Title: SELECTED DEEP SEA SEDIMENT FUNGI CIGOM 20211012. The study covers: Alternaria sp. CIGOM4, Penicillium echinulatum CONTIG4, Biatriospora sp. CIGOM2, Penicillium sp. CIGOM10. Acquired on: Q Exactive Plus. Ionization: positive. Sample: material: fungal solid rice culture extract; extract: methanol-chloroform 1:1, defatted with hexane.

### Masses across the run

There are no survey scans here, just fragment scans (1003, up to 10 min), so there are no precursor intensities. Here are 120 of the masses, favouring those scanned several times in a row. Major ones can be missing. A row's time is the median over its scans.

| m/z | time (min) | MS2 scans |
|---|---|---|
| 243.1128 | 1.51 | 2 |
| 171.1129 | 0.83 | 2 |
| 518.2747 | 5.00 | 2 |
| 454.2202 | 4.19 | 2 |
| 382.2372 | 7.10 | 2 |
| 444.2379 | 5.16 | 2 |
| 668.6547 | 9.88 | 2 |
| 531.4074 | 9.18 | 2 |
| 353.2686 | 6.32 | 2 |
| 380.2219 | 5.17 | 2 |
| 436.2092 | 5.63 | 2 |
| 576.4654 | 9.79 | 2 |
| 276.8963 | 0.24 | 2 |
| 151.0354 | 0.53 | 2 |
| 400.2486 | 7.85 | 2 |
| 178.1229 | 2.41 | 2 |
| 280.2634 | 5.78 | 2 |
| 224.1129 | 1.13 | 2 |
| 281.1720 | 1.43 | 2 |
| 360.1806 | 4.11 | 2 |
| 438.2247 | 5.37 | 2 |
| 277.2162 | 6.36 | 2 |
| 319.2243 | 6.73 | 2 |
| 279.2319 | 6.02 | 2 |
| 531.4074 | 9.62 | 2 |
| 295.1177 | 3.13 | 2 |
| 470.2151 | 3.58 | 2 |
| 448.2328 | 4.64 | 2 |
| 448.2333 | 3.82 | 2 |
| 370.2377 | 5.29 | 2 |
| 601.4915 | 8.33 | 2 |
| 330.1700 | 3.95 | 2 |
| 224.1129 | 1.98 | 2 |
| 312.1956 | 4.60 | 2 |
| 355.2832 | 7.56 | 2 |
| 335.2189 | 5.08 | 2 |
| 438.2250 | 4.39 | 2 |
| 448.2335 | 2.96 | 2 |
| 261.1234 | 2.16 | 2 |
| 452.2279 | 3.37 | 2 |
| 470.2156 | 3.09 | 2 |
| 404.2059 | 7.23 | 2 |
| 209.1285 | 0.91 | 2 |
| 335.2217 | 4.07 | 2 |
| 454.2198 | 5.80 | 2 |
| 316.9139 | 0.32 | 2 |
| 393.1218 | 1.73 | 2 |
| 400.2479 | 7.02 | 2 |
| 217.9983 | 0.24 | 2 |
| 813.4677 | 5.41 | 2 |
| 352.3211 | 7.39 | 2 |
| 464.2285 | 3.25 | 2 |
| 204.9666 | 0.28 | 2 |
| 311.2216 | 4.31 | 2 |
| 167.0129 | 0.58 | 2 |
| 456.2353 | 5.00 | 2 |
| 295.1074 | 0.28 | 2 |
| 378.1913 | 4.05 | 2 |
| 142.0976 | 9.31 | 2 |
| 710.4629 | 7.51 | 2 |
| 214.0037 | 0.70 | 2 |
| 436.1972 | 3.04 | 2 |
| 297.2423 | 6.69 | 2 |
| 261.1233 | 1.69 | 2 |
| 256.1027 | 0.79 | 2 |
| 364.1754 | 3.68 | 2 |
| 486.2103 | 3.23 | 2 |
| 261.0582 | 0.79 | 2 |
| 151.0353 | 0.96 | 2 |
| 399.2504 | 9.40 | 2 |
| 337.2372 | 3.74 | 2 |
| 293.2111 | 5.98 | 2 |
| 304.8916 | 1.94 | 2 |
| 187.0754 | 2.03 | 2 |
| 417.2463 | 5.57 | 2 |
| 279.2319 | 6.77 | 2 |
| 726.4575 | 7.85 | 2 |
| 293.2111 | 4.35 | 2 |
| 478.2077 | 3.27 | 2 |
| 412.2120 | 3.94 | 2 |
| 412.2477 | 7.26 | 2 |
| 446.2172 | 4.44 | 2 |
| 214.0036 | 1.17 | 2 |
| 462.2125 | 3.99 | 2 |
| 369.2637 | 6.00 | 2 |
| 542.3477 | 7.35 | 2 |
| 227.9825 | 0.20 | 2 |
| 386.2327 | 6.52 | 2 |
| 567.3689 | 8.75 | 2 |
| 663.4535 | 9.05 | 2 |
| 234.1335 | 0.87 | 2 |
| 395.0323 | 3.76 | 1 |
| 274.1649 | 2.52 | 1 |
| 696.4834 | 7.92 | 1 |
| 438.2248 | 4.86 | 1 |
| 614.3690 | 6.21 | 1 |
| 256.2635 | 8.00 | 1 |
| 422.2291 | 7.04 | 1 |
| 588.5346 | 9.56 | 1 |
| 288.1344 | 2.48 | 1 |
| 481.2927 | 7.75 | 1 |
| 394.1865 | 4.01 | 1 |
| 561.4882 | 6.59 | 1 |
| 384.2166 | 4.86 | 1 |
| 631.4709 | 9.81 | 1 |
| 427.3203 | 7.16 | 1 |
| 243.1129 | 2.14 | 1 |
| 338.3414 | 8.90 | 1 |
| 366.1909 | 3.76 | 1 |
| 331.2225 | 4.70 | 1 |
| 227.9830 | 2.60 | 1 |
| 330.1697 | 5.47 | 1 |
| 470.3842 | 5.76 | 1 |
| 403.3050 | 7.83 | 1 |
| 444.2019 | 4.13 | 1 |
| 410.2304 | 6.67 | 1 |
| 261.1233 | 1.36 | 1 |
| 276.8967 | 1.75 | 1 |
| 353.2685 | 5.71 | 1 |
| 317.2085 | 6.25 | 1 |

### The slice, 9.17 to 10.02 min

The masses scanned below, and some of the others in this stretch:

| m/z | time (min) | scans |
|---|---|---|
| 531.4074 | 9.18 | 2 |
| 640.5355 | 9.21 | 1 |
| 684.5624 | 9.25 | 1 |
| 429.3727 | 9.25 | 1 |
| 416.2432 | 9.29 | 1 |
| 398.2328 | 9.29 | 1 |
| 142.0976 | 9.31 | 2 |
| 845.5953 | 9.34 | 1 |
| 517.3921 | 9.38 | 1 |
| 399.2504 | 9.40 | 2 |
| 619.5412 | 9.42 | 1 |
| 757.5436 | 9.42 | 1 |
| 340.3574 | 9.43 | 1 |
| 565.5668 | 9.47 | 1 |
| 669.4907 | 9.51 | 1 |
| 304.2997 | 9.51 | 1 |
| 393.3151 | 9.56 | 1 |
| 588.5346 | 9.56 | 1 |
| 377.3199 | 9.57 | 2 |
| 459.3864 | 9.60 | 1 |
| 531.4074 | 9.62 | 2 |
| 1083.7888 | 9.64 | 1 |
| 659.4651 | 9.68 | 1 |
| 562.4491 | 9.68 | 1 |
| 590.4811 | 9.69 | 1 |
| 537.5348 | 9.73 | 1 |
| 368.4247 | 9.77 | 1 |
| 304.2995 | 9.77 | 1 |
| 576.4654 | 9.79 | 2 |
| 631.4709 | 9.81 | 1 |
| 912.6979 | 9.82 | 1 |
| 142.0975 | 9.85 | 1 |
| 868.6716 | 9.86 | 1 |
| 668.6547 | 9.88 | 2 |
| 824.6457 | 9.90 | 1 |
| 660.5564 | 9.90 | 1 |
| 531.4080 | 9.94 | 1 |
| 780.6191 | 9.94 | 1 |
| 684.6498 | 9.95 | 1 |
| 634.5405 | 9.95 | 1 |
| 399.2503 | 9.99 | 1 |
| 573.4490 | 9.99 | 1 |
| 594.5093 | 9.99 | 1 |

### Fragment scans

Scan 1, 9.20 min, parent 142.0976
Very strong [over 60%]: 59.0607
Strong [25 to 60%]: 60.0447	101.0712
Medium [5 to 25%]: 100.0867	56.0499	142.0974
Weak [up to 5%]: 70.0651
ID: Likely formula C6H11N3O ([M+H]+, ion C6H12N3O+). (p = 0.93). Likely class: Carboxylic acids and derivatives.
Assigned peaks:
  m/z 142.0974 precursor
  m/z 101.0712 C4H9N2O+ (loss of C2H3N)
  m/z 100.0867 C4H10N3+ (loss of C2H2O)
  m/z 60.0447 C2H6NO+ (loss of C4H6N2)
  m/z 59.0607 C2H7N2+ (loss of C4H5NO)
  m/z 56.0499 C3H6N+ (loss of C3H6N2O)

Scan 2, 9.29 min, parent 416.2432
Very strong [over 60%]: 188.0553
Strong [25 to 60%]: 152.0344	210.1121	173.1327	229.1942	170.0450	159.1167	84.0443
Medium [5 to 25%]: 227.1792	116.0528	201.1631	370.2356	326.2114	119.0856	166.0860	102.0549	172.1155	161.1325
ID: Likely formula C24H33NO5 ([M+H]+, ion C24H34NO5+). (p = 0.98).
Assigned peaks:
  m/z 326.2114 C21H28NO2+ (loss of C3H6O3)
  m/z 227.1792 C17H23+ (loss of C7H11NO5)
  m/z 210.1121 C11H16NO3+
  m/z 201.1631 C15H21+
  m/z 188.0553 C7H10NO5+
  m/z 173.1327 C13H17+
  m/z 170.0450 C7H8NO4+
  m/z 166.0860 C9H12NO2+
  m/z 152.0344 C7H6NO3+
  m/z 119.0856 C9H11+
  m/z 102.0549 C4H8NO2+
  m/z 84.0443 C4H6NO+

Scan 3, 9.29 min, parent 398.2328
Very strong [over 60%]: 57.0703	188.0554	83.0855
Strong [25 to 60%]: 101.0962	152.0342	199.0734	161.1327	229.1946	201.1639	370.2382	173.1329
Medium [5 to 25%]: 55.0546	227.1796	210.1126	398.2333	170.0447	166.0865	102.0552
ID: Ion formula C24H32NO4+; adduct and structure open. Another ion of the same compound would help confirm this. (p = 0.98).
Assigned peaks:
  m/z 398.2333 precursor
  m/z 370.2382 C23H32NO3+ (loss of CO)
  m/z 229.1946 C17H25+ (loss of C7H7NO4)
  m/z 227.1796 C17H23+ (loss of C7H9NO4)
  m/z 210.1126 C11H16NO3+ (loss of C13H16O)
  m/z 201.1639 C15H21+ (loss of C9H11NO4)
  m/z 173.1329 C13H17+
  m/z 170.0447 C7H8NO4+
  m/z 166.0865 C9H12NO2+
  m/z 152.0342 C7H6NO3+
  m/z 102.0552 C4H8NO2+
  m/z 101.0962 C6H13O+
  m/z 83.0855 C6H11+
  m/z 57.0703 C4H9+
  m/z 55.0546 C4H7+

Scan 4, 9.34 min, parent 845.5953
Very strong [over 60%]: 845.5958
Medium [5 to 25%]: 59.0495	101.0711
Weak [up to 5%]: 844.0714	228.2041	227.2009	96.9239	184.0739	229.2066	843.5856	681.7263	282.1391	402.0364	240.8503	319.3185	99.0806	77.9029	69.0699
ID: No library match. Formula: undetermined. Small ions: 101.0711 C4H9N2O+, 99.0806 C6H11O+, 69.0699 C5H9+, 59.0495 C3H7O+.

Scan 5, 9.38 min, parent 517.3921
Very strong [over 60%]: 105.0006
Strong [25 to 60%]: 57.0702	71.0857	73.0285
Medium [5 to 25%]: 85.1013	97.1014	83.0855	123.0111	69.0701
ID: Ion formula C29H57O5S+; adduct and structure open. (p = 0.96).
Assigned peaks:
  m/z 123.0111 C3H7O3S+
  m/z 105.0006 C3H5O2S+
  m/z 97.1014 C7H13+
  m/z 85.1013 C6H13+
  m/z 83.0855 C6H11+
  m/z 73.0285 C3H5O2+
  m/z 71.0857 C5H11+
  m/z 69.0701 C5H9+
  m/z 57.0702 C4H9+

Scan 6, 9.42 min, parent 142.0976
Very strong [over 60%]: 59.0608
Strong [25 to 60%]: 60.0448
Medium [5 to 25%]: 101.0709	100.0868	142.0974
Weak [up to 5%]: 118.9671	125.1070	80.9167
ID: Likely formula C6H11N3O ([M+H]+, ion C6H12N3O+). (p = 0.93).
Assigned peaks:
  m/z 142.0974 precursor
  m/z 101.0709 C4H9N2O+ (loss of C2H3N)
  m/z 100.0868 C4H10N3+ (loss of C2H2O)
  m/z 60.0448 C2H6NO+ (loss of C4H6N2)
  m/z 59.0608 C2H7N2+ (loss of C4H5NO)

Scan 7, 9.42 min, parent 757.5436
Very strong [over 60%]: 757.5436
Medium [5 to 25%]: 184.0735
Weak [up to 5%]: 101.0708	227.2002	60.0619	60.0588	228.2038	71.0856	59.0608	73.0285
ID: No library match. Formula: undetermined. Small ions: 101.0708 C4H9N2O+, 73.0285 C3H5O2+, 71.0856 C5H11+, 59.0608 C2H7N2+.

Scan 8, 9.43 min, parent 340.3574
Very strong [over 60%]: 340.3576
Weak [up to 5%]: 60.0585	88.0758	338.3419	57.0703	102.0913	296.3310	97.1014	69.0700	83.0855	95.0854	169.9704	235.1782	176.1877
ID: Ion formula C22H46NO+; adduct and structure open. (p = 0.97).
Assigned peaks:
  m/z 340.3576 precursor
  m/z 296.3310 C20H42N+ (loss of C2H4O)
  m/z 102.0913 C5H12NO+
  m/z 97.1014 C7H13+
  m/z 95.0854 C7H11+
  m/z 88.0758 C4H10NO+
  m/z 83.0855 C6H11+
  m/z 69.0700 C5H9+
  m/z 57.0703 C4H9+

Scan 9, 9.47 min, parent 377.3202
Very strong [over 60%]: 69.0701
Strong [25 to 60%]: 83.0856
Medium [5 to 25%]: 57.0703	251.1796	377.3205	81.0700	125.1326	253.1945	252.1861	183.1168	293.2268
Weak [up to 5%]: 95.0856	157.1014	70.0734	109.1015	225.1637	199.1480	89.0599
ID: Ion formula C28H41+; adduct and structure open. (p = 1.00).
Assigned peaks:
  m/z 377.3205 precursor
  m/z 293.2268 C22H29+ (loss of C6H12)
  m/z 253.1945 C19H25+ (loss of C9H16)
  m/z 251.1796 C19H23+ (loss of C9H18)
  m/z 183.1168 C14H15+ (loss of C14H26)
  m/z 157.1014 C12H13+
  m/z 125.1326 C9H17+
  m/z 109.1015 C8H13+
  m/z 95.0856 C7H11+
  m/z 83.0856 C6H11+
  m/z 81.0700 C6H9+
  m/z 69.0701 C5H9+
  m/z 57.0703 C4H9+

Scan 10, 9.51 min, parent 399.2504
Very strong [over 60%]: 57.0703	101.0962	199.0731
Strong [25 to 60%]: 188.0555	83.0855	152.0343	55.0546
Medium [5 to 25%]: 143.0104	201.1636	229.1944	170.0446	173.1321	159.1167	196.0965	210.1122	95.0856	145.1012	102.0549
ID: [M+H]+ of C18H39O7P: Tri(butoxyethyl)phosphate, CCCCOCCOP(=O)(OCCOCCCC)OCCOCCCC, or an isomer much like it. (p = 0.91).
Ranked candidates for C18H39O7P [M+H]+:
  0.13 Tri(butoxyethyl)phosphate, CCCCOCCOP(=O)(OCCOCCCC)OCCOCCCC
  0.87 something else
Assigned peaks:
  m/z 229.1944 C17H25+
  m/z 201.1636 C15H21+
  m/z 199.0731 C6H16O5P+
  m/z 173.1321 C13H17+
  m/z 145.1012 C11H13+
  m/z 143.0104 C2H8O5P+
  m/z 101.0962 C6H13O+
  m/z 95.0856 C7H11+
  m/z 83.0855 C6H11+
  m/z 57.0703 C4H9+
  m/z 55.0546 C4H7+

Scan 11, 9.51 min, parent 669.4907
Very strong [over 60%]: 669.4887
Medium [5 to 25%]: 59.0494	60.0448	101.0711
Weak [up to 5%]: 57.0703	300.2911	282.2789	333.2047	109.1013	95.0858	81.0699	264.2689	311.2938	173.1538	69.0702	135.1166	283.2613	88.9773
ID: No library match. Candidate ion formulas, none certain: C34H65N6O7+, score 0.22. Small ions: 173.1538 C10H21O2+, 135.1166 C10H15+, 109.1013 C8H13+, 101.0711 C4H9N2O+, 95.0858 C7H11+, 81.0699 C6H9+, 69.0702 C5H9+, 60.0448 C2H6NO+, 59.0494 C3H7O+, 57.0703 C4H9+.

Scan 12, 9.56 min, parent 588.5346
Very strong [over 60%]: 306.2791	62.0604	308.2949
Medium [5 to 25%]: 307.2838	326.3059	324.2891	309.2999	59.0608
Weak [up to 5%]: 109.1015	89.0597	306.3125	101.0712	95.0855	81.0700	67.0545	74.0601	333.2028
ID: Likely formula C38H69NO3 ([M+H]+, ion C38H70NO3+). (p = 0.90).
Ranked candidates for C38H69NO3 [M+H]+:
  0.19 CCCCCC=CCC=CCCCCCCCC(=O)NCCOC(=O)CCCCCCCC=CCCCCCCCC (in silico)
  0.81 something else
Assigned peaks:
  m/z 326.3059 C20H40NO2+
  m/z 324.2891 C20H38NO2+
  m/z 308.2949 C20H38NO+
  m/z 306.2791 C20H36NO+
  m/z 109.1015 C8H13+
  m/z 62.0604 C2H8NO+

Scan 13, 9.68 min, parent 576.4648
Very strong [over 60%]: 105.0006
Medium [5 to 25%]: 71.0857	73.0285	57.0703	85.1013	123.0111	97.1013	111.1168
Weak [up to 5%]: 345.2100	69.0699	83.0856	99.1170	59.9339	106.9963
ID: Likely formula C32H62O5S ([M+NH4]+, ion C32H66NO5S+). (p = 0.91).
Ranked candidates for C32H62O5S [M+NH4]+:
  0.20 CCCCCCCCCCCCCCOC(=O)CCS(=O)CCC(=O)OCCCCCCCCCCCC (in silico)
  0.80 something else
Assigned peaks:
  m/z 123.0111 C3H7O3S+
  m/z 111.1168 C8H15+
  m/z 105.0006 C3H5O2S+
  m/z 97.1013 C7H13+
  m/z 85.1013 C6H13+
  m/z 83.0856 C6H11+
  m/z 73.0285 C3H5O2+
  m/z 71.0857 C5H11+
  m/z 69.0699 C5H9+
  m/z 57.0703 C4H9+

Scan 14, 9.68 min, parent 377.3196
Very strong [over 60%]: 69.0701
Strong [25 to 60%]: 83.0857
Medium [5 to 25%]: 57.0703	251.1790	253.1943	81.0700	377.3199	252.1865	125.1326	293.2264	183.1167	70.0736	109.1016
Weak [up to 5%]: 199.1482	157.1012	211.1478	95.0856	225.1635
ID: Ion formula C28H41+; adduct and structure open. (p = 1.00).
Assigned peaks:
  m/z 377.3199 precursor
  m/z 293.2264 C22H29+ (loss of C6H12)
  m/z 253.1943 C19H25+ (loss of C9H16)
  m/z 252.1865 C19H24+•
  m/z 251.1790 C19H23+ (loss of C9H18)
  m/z 211.1478 C16H19+ (loss of C12H22)
  m/z 199.1482 C15H19+ (loss of C13H22)
  m/z 183.1167 C14H15+ (loss of C14H26)
  m/z 157.1012 C12H13+
  m/z 125.1326 C9H17+
  m/z 109.1016 C8H13+
  m/z 95.0856 C7H11+
  m/z 83.0857 C6H11+
  m/z 81.0700 C6H9+
  m/z 69.0701 C5H9+
  m/z 57.0703 C4H9+

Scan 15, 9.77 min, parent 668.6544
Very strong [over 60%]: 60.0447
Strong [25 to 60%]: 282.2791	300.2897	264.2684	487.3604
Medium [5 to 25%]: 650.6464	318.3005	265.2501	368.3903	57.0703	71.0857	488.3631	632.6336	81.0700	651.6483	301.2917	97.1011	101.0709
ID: Probably Cer 42:0;O3, C42H85NO4, as [M+H]+. (p = 0.71).
Assigned peaks:
  m/z 650.6464 C42H84NO3+ (loss of H2O)
  m/z 632.6336 C42H82NO2+ (loss of 2 H2O)
  m/z 318.3005 C18H40NO3+
  m/z 300.2897 C18H38NO2+
  m/z 282.2791 C18H36NO+
  m/z 264.2684 C18H34N+
  m/z 97.1011 C7H13+
  m/z 81.0700 C6H9+
  m/z 71.0857 C5H11+
  m/z 60.0447 C2H6NO+
  m/z 57.0703 C4H9+

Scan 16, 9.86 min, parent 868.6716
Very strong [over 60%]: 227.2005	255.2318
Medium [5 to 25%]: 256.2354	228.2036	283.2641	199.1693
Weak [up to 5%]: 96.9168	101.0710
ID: Likely formula C46H90O13 ([M+NH4]+, ion C46H94NO13+). (p = 0.93).
Ranked candidates for C46H90O13 [M+NH4]+:
  0.22 CCCCCCCCCCCCCC(=O)OCCOCCOCCOCCOCCOCCOCCOCCOCCOCCOC(=O)CCCCCCCCCCC (in silico)
  0.78 something else
Assigned peaks:
  m/z 283.2641 C18H35O2+
  m/z 255.2318 C16H31O2+
  m/z 227.2005 C14H27O2+
  m/z 199.1693 C12H23O2+

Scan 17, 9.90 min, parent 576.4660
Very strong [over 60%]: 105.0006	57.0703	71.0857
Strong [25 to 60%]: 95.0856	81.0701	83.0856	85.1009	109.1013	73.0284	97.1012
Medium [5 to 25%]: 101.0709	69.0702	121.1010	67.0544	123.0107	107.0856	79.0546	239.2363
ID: Likely formula C32H62O5S ([M+NH4]+, ion C32H66NO5S+). (p = 0.76).
Assigned peaks:
  m/z 239.2363 C16H31O+
  m/z 123.0107 C3H7O3S+
  m/z 121.1010 C9H13+
  m/z 109.1013 C8H13+
  m/z 107.0856 C8H11+
  m/z 105.0006 C3H5O2S+
  m/z 97.1012 C7H13+
  m/z 95.0856 C7H11+
  m/z 85.1009 C6H13+
  m/z 83.0856 C6H11+
  m/z 81.0701 C6H9+
  m/z 79.0546 C6H7+
  m/z 73.0284 C3H5O2+
  m/z 71.0857 C5H11+
  m/z 69.0702 C5H9+
  m/z 67.0544 C5H7+
  m/z 57.0703 C4H9+

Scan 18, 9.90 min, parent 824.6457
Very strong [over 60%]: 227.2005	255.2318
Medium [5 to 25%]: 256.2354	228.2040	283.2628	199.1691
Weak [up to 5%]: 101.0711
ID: Likely formula C44H86O12 ([M+NH4]+, ion C44H90NO12+). (p = 0.97).
Ranked candidates for C44H86O12 [M+NH4]+:
  0.21 CCCCCCCCCCCCCC(=O)OCCOCCOCCOCCOCCOCCOCCOCCOCCOC(=O)CCCCCCCCCCC (in silico)
  0.79 something else
Assigned peaks:
  m/z 283.2628 C18H35O2+
  m/z 255.2318 C16H31O2+
  m/z 227.2005 C14H27O2+
  m/z 199.1691 C12H23O2+

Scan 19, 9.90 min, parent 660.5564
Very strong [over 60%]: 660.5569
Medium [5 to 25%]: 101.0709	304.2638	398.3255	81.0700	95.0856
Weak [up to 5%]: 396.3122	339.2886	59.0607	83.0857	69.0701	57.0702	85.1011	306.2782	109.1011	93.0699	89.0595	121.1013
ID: Best ion formula, uncertain: C41H74NO5+. The call may need more than this one scan. (p = 0.64).
Assigned peaks:
  m/z 660.5569 precursor
  m/z 398.3255 C23H44NO4+
  m/z 396.3122 C23H42NO4+
  m/z 339.2886 C21H39O3+
  m/z 304.2638 C20H34NO+
  m/z 121.1013 C9H13+
  m/z 109.1011 C8H13+
  m/z 95.0856 C7H11+
  m/z 93.0699 C7H9+
  m/z 85.1011 C6H13+
  m/z 83.0857 C6H11+
  m/z 81.0700 C6H9+
  m/z 69.0701 C5H9+
  m/z 57.0702 C4H9+

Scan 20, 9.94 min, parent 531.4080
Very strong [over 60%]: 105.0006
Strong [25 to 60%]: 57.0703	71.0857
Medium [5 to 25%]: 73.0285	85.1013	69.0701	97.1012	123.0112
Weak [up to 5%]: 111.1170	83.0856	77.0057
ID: Likely CCCCCCCCCCCCOC(=O)CCSCCC(=O)OCCCCCCC(O)CCCCC or a close isomer (C30H58O5S, [M+H]+). (p = 0.87).
Assigned peaks:
  m/z 123.0112 C3H7O3S+
  m/z 111.1170 C8H15+
  m/z 105.0006 C3H5O2S+
  m/z 97.1012 C7H13+
  m/z 85.1013 C6H13+
  m/z 83.0856 C6H11+
  m/z 77.0057 C2H5OS+
  m/z 73.0285 C3H5O2+
  m/z 71.0857 C5H11+
  m/z 69.0701 C5H9+
  m/z 57.0703 C4H9+

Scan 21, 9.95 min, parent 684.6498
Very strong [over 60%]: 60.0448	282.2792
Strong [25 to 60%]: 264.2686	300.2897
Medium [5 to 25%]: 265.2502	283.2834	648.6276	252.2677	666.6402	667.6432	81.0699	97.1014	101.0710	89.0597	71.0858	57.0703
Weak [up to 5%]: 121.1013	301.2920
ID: Ion formula C42H86NO5+; adduct and structure open. (p = 1.00).
Assigned peaks:
  m/z 666.6402 C42H84NO4+ (loss of H2O)
  m/z 648.6276 C42H82NO3+ (loss of 2 H2O)
  m/z 300.2897 C18H38NO2+
  m/z 282.2792 C18H36NO+
  m/z 264.2686 C18H34N+
  m/z 97.1014 C7H13+
  m/z 81.0699 C6H9+
  m/z 71.0858 C5H11+
  m/z 60.0448 C2H6NO+
  m/z 57.0703 C4H9+

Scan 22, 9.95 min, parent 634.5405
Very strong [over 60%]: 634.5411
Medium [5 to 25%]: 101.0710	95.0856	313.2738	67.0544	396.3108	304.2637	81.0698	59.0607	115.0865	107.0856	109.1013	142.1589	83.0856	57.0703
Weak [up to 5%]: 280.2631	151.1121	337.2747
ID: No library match. Formula: undetermined. Small ions: 151.1121 C10H15O+, 142.1589 C9H20N+, 115.0865 C5H11N2O+, 109.1013 C8H13+, 107.0856 C8H11+, 101.0710 C4H9N2O+, 95.0856 C7H11+, 83.0856 C6H11+, 81.0698 C6H9+, 67.0544 C5H7+, 59.0607 C2H7N2+, 57.0703 C4H9+.

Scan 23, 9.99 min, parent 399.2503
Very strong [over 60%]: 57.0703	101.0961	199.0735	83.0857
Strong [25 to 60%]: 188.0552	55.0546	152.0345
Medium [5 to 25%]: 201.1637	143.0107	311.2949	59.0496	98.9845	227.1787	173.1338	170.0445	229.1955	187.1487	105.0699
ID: Formula C18H39O7P, ion [M+H]+. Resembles Tri(butoxyethyl)phosphate (CCCCOCCOP(=O)(OCCOCCCC)OCCOCCCC) but not peak for peak; possibly an isomer.
Assigned peaks:
  m/z 199.0735 C6H16O5P+
  m/z 143.0107 C2H8O5P+
  m/z 101.0961 C6H13O+
  m/z 98.9845 H4O4P+
  m/z 83.0857 C6H11+
  m/z 59.0496 C3H7O+
  m/z 57.0703 C4H9+
  m/z 55.0546 C4H7+

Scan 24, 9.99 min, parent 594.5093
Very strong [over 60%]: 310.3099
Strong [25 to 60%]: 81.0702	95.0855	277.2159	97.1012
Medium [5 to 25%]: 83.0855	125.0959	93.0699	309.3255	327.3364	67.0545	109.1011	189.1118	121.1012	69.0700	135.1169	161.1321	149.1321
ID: Best ion formula, uncertain: C36H68NO5+. (p = 0.78).
Assigned peaks:
  m/z 310.3099 C20H40NO+
  m/z 277.2159 C18H29O2+
  m/z 189.1118 C9H17O4+
  m/z 149.1321 C11H17+
  m/z 135.1169 C10H15+
  m/z 125.0959 C8H13O+
  m/z 121.1012 C9H13+
  m/z 109.1011 C8H13+
  m/z 97.1012 C7H13+
  m/z 95.0855 C7H11+
  m/z 93.0699 C7H9+
  m/z 83.0855 C6H11+
  m/z 81.0702 C6H9+
  m/z 69.0700 C5H9+
  m/z 67.0545 C5H7+

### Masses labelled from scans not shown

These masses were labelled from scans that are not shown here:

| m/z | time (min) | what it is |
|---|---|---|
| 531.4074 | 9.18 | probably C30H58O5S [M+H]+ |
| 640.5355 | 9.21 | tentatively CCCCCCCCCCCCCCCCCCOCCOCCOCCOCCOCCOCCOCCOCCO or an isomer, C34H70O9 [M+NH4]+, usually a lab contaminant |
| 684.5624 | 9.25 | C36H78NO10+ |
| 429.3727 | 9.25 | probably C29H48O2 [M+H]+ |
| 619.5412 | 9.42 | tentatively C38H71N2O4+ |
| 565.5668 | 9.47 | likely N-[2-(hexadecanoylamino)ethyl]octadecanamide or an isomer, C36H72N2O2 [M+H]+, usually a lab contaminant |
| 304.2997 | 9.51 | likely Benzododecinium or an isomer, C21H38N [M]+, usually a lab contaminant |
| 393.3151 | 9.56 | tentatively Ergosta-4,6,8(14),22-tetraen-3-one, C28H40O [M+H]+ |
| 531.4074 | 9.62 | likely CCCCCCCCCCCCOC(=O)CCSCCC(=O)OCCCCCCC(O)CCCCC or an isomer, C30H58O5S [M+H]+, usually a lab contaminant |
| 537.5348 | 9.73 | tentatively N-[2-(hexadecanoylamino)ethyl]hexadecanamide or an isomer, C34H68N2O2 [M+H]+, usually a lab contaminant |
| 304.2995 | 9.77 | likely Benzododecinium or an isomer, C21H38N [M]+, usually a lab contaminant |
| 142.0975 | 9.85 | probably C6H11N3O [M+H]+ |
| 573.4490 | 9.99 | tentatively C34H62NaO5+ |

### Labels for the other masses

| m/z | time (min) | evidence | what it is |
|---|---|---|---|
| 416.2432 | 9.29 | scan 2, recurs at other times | probably C24H33NO5 [M+H]+ (perhaps background, or a peak's tail) |
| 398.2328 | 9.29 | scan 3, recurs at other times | probably C24H32NO4+ (perhaps background, or a peak's tail) |
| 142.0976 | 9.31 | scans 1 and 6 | probably C6H11N3O [M+H]+ |
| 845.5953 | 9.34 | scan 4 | unknown |
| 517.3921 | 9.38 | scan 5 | C29H57O5S+ |
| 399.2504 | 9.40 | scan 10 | Tri(butoxyethyl)phosphate or an isomer, C18H39O7P [M+H]+, usually a lab contaminant |
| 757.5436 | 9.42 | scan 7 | unknown |
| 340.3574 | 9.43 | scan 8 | C22H46NO+ |
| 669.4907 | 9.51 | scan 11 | unknown |
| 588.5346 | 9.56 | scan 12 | probably C38H69NO3 [M+H]+ |
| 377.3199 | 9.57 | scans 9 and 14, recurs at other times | C28H41+ (perhaps background, or a peak's tail) |
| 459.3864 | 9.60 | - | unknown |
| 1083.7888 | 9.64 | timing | probably [2M+Na]+ of the molecule that gives 531.4074 (likely CCCCCCCCCCCCOC(=O)CCSCCC(=O)OCCCCCCC(O)CCCCC or an isomer), usually a lab contaminant |
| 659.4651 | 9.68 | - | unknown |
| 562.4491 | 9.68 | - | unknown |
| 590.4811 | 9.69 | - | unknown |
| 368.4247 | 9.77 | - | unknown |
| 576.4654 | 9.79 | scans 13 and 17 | probably C32H62O5S [M+NH4]+ |
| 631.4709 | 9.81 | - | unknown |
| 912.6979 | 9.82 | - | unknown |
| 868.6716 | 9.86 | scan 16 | probably C46H90O13 [M+NH4]+ |
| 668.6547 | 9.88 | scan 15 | likely Cer 42:0;O3, C42H85NO4 [M+H]+ |
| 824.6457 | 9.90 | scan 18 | probably C44H86O12 [M+NH4]+ |
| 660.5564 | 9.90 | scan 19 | tentatively C41H74NO5+ |
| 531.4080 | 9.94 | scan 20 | likely CCCCCCCCCCCCOC(=O)CCSCCC(=O)OCCCCCCC(O)CCCCC or an isomer, C30H58O5S [M+H]+, usually a lab contaminant |
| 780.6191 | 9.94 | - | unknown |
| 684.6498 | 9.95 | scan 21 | C42H86NO5+ |
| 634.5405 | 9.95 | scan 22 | unknown |
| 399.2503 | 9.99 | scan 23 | tentatively Tri(butoxyethyl)phosphate or an isomer, C18H39O7P [M+H]+, usually a lab contaminant |
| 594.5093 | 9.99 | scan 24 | tentatively C36H68NO5+ |

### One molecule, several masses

- At 9.62 min, 2 masses probably come from one molecule, likely CCCCCCCCCCCCOC(=O)CCSCCC(=O)OCCCCCCC(O)CCCCC or an isomer (C30H58O5S), usually a lab contaminant: 531.4074 [M+H]+ and 1083.7888 [2M+Na]+.